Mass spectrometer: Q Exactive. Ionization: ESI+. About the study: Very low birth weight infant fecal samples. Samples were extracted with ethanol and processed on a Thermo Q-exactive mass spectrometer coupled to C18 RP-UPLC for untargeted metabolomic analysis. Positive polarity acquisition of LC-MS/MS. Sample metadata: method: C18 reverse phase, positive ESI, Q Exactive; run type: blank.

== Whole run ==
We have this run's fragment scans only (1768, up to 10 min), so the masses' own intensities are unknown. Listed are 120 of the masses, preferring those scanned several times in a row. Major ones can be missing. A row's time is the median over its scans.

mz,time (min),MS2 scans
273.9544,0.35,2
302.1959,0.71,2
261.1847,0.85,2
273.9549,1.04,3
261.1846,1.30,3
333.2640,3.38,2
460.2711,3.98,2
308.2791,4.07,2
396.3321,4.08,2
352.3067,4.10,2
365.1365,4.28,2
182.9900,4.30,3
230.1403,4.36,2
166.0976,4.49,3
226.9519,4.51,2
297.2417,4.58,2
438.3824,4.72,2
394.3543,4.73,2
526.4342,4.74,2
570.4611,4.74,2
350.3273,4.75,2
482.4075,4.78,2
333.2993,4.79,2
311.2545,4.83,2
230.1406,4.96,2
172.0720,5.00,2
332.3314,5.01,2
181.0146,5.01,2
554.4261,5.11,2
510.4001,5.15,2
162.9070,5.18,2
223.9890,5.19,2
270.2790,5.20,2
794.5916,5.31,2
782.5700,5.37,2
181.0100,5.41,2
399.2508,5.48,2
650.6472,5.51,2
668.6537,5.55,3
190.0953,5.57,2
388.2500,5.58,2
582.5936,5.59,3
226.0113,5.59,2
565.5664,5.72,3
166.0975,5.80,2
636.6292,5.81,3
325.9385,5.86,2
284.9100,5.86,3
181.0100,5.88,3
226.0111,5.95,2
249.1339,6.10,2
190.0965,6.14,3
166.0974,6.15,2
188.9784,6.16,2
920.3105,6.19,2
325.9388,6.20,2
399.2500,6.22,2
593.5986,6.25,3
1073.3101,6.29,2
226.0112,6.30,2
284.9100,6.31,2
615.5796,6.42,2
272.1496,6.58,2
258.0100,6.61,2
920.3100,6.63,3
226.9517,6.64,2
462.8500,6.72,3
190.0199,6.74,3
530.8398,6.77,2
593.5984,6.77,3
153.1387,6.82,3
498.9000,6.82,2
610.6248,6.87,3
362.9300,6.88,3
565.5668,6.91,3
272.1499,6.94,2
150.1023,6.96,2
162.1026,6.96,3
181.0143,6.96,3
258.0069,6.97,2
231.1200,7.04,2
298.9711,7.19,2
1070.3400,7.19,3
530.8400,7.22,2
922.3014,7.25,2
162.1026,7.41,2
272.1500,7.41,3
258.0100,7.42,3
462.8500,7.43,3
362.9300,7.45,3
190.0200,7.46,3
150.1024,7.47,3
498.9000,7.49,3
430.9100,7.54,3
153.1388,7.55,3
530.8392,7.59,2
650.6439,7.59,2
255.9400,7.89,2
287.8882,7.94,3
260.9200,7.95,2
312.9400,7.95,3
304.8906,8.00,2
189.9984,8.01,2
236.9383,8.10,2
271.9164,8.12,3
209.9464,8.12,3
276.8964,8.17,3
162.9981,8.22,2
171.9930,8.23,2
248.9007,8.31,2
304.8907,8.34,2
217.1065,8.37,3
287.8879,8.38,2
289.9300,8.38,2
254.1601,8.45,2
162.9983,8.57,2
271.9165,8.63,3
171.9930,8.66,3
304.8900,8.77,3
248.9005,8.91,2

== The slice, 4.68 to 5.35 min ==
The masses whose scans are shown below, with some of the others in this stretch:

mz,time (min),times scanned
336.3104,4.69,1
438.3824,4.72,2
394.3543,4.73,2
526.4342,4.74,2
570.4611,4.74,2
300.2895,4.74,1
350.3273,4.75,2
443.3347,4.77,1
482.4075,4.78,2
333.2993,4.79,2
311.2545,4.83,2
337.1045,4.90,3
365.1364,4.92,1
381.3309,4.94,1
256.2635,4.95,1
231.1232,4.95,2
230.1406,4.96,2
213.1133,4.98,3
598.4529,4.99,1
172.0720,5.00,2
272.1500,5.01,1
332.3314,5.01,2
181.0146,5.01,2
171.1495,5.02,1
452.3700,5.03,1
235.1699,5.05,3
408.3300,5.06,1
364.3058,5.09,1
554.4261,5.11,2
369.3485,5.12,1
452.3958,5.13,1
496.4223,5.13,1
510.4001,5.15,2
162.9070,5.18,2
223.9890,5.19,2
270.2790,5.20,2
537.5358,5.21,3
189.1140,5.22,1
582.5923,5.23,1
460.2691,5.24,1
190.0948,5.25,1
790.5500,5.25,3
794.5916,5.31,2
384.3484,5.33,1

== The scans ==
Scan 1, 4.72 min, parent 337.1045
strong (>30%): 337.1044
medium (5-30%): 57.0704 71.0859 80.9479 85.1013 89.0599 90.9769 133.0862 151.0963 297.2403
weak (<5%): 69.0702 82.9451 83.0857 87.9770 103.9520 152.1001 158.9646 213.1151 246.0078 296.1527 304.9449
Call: Best ion formula, uncertain: C18H18NaO5+. This scan alone may not settle the call.

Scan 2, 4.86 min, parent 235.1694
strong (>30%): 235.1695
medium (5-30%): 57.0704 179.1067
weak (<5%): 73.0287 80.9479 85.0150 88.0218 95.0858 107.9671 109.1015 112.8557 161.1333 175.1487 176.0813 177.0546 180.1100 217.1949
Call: [M+H]+ of C15H22O2; probably 3,5-Ditert-butyl-4-hydroxybenzaldehyde, CC(C)(C)c1cc(C=O)cc(C(C)(C)C)c1O or a near isomer. Confidence 0.77.
Peak formulas, by exact mass:
- 235.1695 C15H23O2+ precursor
- 179.1067 C11H15O2+ loss of C4H8
- 175.1487 C13H19+ loss of C2H4O2
- 161.1333 C12H17+ loss of C3H6O2
- 109.1015 C8H13+ loss of C7H10O2
- 95.0858 C7H11+ loss of C8H12O2
- 73.0287 C3H5O2+ loss of C12H18
- 57.0704 C4H9+ loss of C11H14O2
Ranked candidates for C15H22O2 [M+H]+:
- 3,5-Ditert-butyl-4-hydroxybenzaldehyde, CC(C)(C)c1cc(C=O)cc(C(C)(C)C)c1O (0.39)
- 3,5-Di-tert-butylsalicylaldehyde, CC(C)(C)c1cc(C=O)c(O)c(C(C)(C)C)c1 (0.09)
- none of these (0.52)

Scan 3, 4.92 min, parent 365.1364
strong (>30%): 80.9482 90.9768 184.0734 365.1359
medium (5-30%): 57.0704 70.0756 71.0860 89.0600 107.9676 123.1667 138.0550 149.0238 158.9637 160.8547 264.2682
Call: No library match. No confident formula. Fragments with one fitting formula: 89.0600 C4H9O2+, 71.0860 C5H11+, 57.0704 C4H9+.

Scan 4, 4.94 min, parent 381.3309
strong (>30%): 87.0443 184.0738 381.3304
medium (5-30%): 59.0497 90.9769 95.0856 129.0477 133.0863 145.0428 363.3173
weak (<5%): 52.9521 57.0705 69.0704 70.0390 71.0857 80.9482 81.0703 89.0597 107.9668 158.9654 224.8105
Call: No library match. No confident formula. Fragments with one fitting formula: 95.0856 C7H11+, 89.0597 C4H9O2+, 87.0443 C4H7O2+, 81.0703 C6H9+, 71.0857 C5H11+, 70.0390 C2H4N3+, 69.0704 C5H9+, 59.0497 C3H7O+, 57.0705 C4H9+.

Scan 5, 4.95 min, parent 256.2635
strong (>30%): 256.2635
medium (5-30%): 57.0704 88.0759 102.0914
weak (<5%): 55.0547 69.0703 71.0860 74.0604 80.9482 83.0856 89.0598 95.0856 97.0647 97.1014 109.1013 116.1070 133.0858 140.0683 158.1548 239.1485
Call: [M+H]+ of C16H33NO; probably Palmitamide, CCCCCCCCCCCCCCCC(N)=O or a near isomer. Confidence 0.85. Class: Fatty Acyls.
Peak formulas, by exact mass:
- 256.2635 C16H34NO+ precursor
- 158.1548 C9H20NO+ loss of C7H14
- 116.1070 C6H14NO+ loss of C10H20
- 109.1013 C8H13+
- 102.0914 C5H12NO+ loss of C11H22
- 97.1014 C7H13+ loss of C9H21NO
- 97.0647 C6H9O+
- 95.0856 C7H11+
- 88.0759 C4H10NO+ loss of C12H24
- 83.0856 C6H11+ loss of C10H23NO
- 74.0604 C3H8NO+ loss of C13H26
- 71.0860 C5H11+ loss of C11H23NO
- 69.0703 C5H9+ loss of C11H25NO
- 57.0704 C4H9+ loss of C12H25NO
- 55.0547 C4H7+

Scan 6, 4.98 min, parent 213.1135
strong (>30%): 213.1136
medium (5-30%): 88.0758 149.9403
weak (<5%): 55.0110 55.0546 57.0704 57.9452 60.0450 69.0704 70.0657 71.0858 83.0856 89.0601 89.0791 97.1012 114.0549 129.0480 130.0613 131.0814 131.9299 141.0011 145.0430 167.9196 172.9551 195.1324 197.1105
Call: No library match. No confident formula. Fragments with one fitting formula: 89.0601 C4H9O2+, 83.0856 C6H11+, 71.0858 C5H11+, 60.0450 C2H6NO+, 57.0704 C4H9+, 55.0546 C4H7+.

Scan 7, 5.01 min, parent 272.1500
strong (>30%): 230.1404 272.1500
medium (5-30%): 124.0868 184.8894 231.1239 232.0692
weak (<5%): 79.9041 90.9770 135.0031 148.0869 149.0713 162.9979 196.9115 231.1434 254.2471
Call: Best ion formula, uncertain: C14H18N5O+. This ion alone may not settle the call. Confidence 0.84.
Peak formulas, by exact mass:
- 272.1500 C14H18N5O+ precursor
- 231.1239 C12H15N4O+ loss of C2H3N
- 230.1404 C12H16N5+ loss of C2H2O
- 149.0713 C8H9N2O+ loss of C6H9N3
- 148.0869 C8H10N3+ loss of C6H8N2O
- 124.0868 C6H10N3+ loss of C8H8N2O

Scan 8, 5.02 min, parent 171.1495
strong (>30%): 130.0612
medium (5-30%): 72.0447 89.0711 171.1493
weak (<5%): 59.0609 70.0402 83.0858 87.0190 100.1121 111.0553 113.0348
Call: C9H19N2O+; most likely C9H18N2O as [M+H]+. No structure assigned. Much of the strong signal is not assigned to this ion.

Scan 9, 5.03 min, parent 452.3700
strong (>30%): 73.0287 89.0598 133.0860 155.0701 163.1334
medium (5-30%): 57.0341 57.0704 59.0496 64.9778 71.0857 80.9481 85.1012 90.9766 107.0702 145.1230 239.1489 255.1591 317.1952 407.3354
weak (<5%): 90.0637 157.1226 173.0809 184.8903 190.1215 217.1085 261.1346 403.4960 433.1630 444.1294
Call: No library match. No confident formula. Fragments with one fitting formula: 163.1334 C8H19O3+, 107.0702 C4H11O3+, 89.0598 C4H9O2+, 85.1012 C6H13+, 73.0287 C3H5O2+, 71.0857 C5H11+, 59.0496 C3H7O+, 57.0704 C4H9+, 57.0341 C3H5O+.

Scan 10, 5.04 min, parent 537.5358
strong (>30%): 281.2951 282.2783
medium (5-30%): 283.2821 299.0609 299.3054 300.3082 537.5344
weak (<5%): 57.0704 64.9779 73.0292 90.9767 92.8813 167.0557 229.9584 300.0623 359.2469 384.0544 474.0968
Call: Tentatively N-[2-(hexadecanoylamino)ethyl]hexadecanamide, CCCCCCCCCCCCCCCC(=O)NCCNC(=O)CCCCCCCCCCCCCCC or a related isomer (C34H68N2O2, [M+H]+). Confidence 0.68. Class: Fatty Acyls.
Peak formulas, by exact mass:
- 537.5344 C34H69N2O2+ precursor
- 299.3054 C18H39N2O+
- 282.2783 C18H36NO+
- 281.2951 C18H37N2+

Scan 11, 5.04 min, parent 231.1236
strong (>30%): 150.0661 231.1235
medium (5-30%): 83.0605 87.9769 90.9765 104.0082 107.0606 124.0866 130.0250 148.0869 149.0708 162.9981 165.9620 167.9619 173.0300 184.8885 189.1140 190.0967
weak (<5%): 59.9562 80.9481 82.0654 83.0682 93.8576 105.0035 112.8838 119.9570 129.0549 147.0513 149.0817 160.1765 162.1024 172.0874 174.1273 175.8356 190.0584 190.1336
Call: Ion formula C12H15N4O+; adduct and structure open. This scan alone may not settle the call. Confidence 0.96.
Peak formulas, by exact mass:
- 231.1235 C12H15N4O+ precursor
- 190.0967 C10H12N3O+ loss of C2H3N
- 189.1140 C10H13N4+ loss of C2H2O
- 172.0874 C10H10N3+ loss of C2H5NO
- 162.1024 C9H12N3+ loss of C3H3NO
- 150.0661 C7H8N3O+ loss of C5H7N
- 149.0817 C7H9N4+ loss of C5H6O
- 149.0708 C8H9N2O+ loss of C4H6N2
- 148.0869 C8H10N3+ loss of C4H5NO
- 124.0866 C6H10N3+ loss of C6H5NO
- 107.0606 C6H7N2+ loss of C6H8N2O
- 83.0605 C4H7N2+ loss of C8H8N2O
- 82.0654 C5H8N+ loss of C7H7N3O

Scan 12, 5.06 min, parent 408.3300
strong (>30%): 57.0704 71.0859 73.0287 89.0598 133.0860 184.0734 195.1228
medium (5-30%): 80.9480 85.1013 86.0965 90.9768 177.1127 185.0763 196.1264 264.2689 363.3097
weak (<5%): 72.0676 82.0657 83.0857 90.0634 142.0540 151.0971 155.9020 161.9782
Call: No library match. No confident formula. Precursor loses CH3NO to 363.3097. Fragments with one fitting formula: 89.0598 C4H9O2+, 86.0965 C5H12N+, 85.1013 C6H13+, 73.0287 C3H5O2+, 71.0859 C5H11+, 57.0704 C4H9+.

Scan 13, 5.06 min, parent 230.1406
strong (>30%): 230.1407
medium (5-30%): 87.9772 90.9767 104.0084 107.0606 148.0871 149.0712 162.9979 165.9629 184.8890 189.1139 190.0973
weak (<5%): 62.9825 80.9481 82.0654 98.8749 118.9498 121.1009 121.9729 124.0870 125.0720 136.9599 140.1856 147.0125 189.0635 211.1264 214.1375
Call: Best ion formula, uncertain: C12H16N5+. This scan alone may not settle the call.

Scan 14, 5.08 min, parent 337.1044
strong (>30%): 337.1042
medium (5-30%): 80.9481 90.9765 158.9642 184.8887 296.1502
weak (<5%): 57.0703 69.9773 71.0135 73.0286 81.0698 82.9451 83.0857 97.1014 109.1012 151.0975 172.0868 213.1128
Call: Best ion formula, uncertain: C18H18NaO5+. This scan alone may not settle the call.

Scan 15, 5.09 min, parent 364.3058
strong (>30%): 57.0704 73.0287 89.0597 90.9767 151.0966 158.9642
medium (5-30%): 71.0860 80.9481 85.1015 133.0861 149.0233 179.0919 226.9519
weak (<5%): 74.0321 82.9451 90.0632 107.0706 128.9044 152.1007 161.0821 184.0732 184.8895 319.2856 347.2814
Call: Tentatively 2-[2-(2-dodecoxyethoxy)ethoxy]ethyl formate, CCCCCCCCCCCCOCCOCCOCCOC=O or a related isomer (C19H38O5, [M+NH4]+). Confidence 0.52.
Peak formulas, by exact mass:
- 319.2856 C18H39O4+ loss of CH3NO
- 179.0919 C7H15O5+ loss of C12H27N
- 151.0966 C6H15O4+
- 85.1015 C6H13+
- 73.0287 C3H5O2+
- 71.0860 C5H11+
- 57.0704 C4H9+

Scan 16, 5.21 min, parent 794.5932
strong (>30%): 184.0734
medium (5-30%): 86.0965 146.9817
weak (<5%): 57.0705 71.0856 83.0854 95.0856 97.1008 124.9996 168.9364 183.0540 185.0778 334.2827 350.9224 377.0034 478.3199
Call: A weak lead: PC O-34:1;O3, C42H84NO10P, [M+H]+. Confidence 0.66.
Peak formulas, by exact mass:
- 184.0734 C5H15NO4P+
- 86.0965 C5H12N+

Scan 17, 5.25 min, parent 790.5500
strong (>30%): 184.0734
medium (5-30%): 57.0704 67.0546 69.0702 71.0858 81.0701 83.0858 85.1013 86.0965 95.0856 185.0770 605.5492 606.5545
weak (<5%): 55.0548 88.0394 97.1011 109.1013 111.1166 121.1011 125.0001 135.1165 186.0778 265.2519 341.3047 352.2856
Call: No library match. No confident formula. Fragments with one fitting formula: 95.0856 C7H11+, 86.0965 C5H12N+, 85.1013 C6H13+, 83.0858 C6H11+, 81.0701 C6H9+, 71.0858 C5H11+, 69.0702 C5H9+, 67.0546 C5H7+, 57.0704 C4H9+.

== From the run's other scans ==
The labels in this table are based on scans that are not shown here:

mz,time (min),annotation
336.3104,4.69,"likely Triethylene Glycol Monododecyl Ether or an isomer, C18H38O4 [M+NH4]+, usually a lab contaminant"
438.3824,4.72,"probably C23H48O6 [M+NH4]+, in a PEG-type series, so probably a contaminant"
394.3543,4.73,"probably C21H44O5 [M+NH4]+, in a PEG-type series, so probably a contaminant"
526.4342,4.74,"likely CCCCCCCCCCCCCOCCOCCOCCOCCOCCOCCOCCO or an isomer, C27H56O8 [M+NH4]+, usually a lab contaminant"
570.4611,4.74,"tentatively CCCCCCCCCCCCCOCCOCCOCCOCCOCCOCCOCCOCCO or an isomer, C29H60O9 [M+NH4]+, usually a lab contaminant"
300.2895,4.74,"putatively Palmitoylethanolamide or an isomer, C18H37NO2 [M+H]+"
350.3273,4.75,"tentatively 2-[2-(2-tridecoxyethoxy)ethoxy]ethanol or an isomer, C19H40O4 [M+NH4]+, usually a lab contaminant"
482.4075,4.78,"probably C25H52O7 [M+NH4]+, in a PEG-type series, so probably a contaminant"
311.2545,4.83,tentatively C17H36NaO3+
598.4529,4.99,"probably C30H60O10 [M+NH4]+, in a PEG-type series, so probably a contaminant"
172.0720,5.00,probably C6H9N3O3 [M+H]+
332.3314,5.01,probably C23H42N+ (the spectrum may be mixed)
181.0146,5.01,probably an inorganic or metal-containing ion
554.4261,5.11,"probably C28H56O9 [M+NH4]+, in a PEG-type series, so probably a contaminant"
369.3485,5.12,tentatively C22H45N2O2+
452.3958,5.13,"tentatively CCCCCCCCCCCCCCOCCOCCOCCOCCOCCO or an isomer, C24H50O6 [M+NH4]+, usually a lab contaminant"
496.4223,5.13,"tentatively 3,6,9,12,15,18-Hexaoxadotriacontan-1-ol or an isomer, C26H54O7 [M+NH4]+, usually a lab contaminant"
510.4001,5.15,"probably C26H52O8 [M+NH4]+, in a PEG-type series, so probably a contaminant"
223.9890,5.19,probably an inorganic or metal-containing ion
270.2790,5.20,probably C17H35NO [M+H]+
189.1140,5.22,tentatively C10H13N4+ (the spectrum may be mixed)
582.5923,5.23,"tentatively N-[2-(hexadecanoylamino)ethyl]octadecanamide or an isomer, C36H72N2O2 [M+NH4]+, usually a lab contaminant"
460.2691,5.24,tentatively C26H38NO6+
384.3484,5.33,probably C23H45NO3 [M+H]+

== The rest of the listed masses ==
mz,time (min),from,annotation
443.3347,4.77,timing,"probably [M+Na]+ of the molecule that gives 438.3824 (C23H48O6), in a PEG-type series, so probably a contaminant"
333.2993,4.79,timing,"probably [M+H]+ of the molecule that gives 350.3273 (tentatively 2-[2-(2-tridecoxyethoxy)ethoxy]ethanol or an isomer), usually a lab contaminant"
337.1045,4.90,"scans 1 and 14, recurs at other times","tentatively C18H18NaO5+ (perhaps background, or a peak's tail)"
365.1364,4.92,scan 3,not assigned
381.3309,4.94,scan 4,not assigned
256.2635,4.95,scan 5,"likely Palmitamide or an isomer, C16H33NO [M+H]+, usually a lab contaminant"
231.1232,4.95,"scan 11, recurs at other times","probably C12H15N4O+ (perhaps background, or a peak's tail)"
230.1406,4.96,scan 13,tentatively C12H16N5+
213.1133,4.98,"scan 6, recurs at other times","not assigned (perhaps background, or a peak's tail)"
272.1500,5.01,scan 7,tentatively C14H18N5O+
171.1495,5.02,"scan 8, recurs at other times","probably C9H18N2O [M+H]+ (the spectrum may be mixed) (perhaps background, or a peak's tail)"
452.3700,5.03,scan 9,not assigned
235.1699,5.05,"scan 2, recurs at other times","likely 3,5-Ditert-butyl-4-hydroxybenzaldehyde or an isomer, C15H22O2 [M+H]+, usually a lab contaminant (perhaps background, or a peak's tail)"
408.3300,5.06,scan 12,not assigned
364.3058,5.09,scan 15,"tentatively 2-[2-(2-dodecoxyethoxy)ethoxy]ethyl formate or an isomer, C19H38O5 [M+NH4]+, usually a lab contaminant"
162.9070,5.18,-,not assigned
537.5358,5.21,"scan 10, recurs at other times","tentatively N-[2-(hexadecanoylamino)ethyl]hexadecanamide or an isomer, C34H68N2O2 [M+H]+, usually a lab contaminant (perhaps background, or a peak's tail)"
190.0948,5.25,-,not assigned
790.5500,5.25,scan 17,not assigned
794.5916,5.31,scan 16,"tentatively PC O-34:1;O3, C42H84NO10P [M+H]+"

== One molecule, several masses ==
- At 4.72 min, 2 masses probably come from one molecule, C23H48O6, in a PEG-type series, so probably a contaminant: 438.3824 [M+NH4]+ and 443.3347 [M+Na]+.
- At 4.75 min, 2 masses probably come from one molecule, tentatively 2-[2-(2-tridecoxyethoxy)ethoxy]ethanol or an isomer (C19H40O4), usually a lab contaminant: 350.3273 [M+NH4]+ and 333.2993 [M+H]+.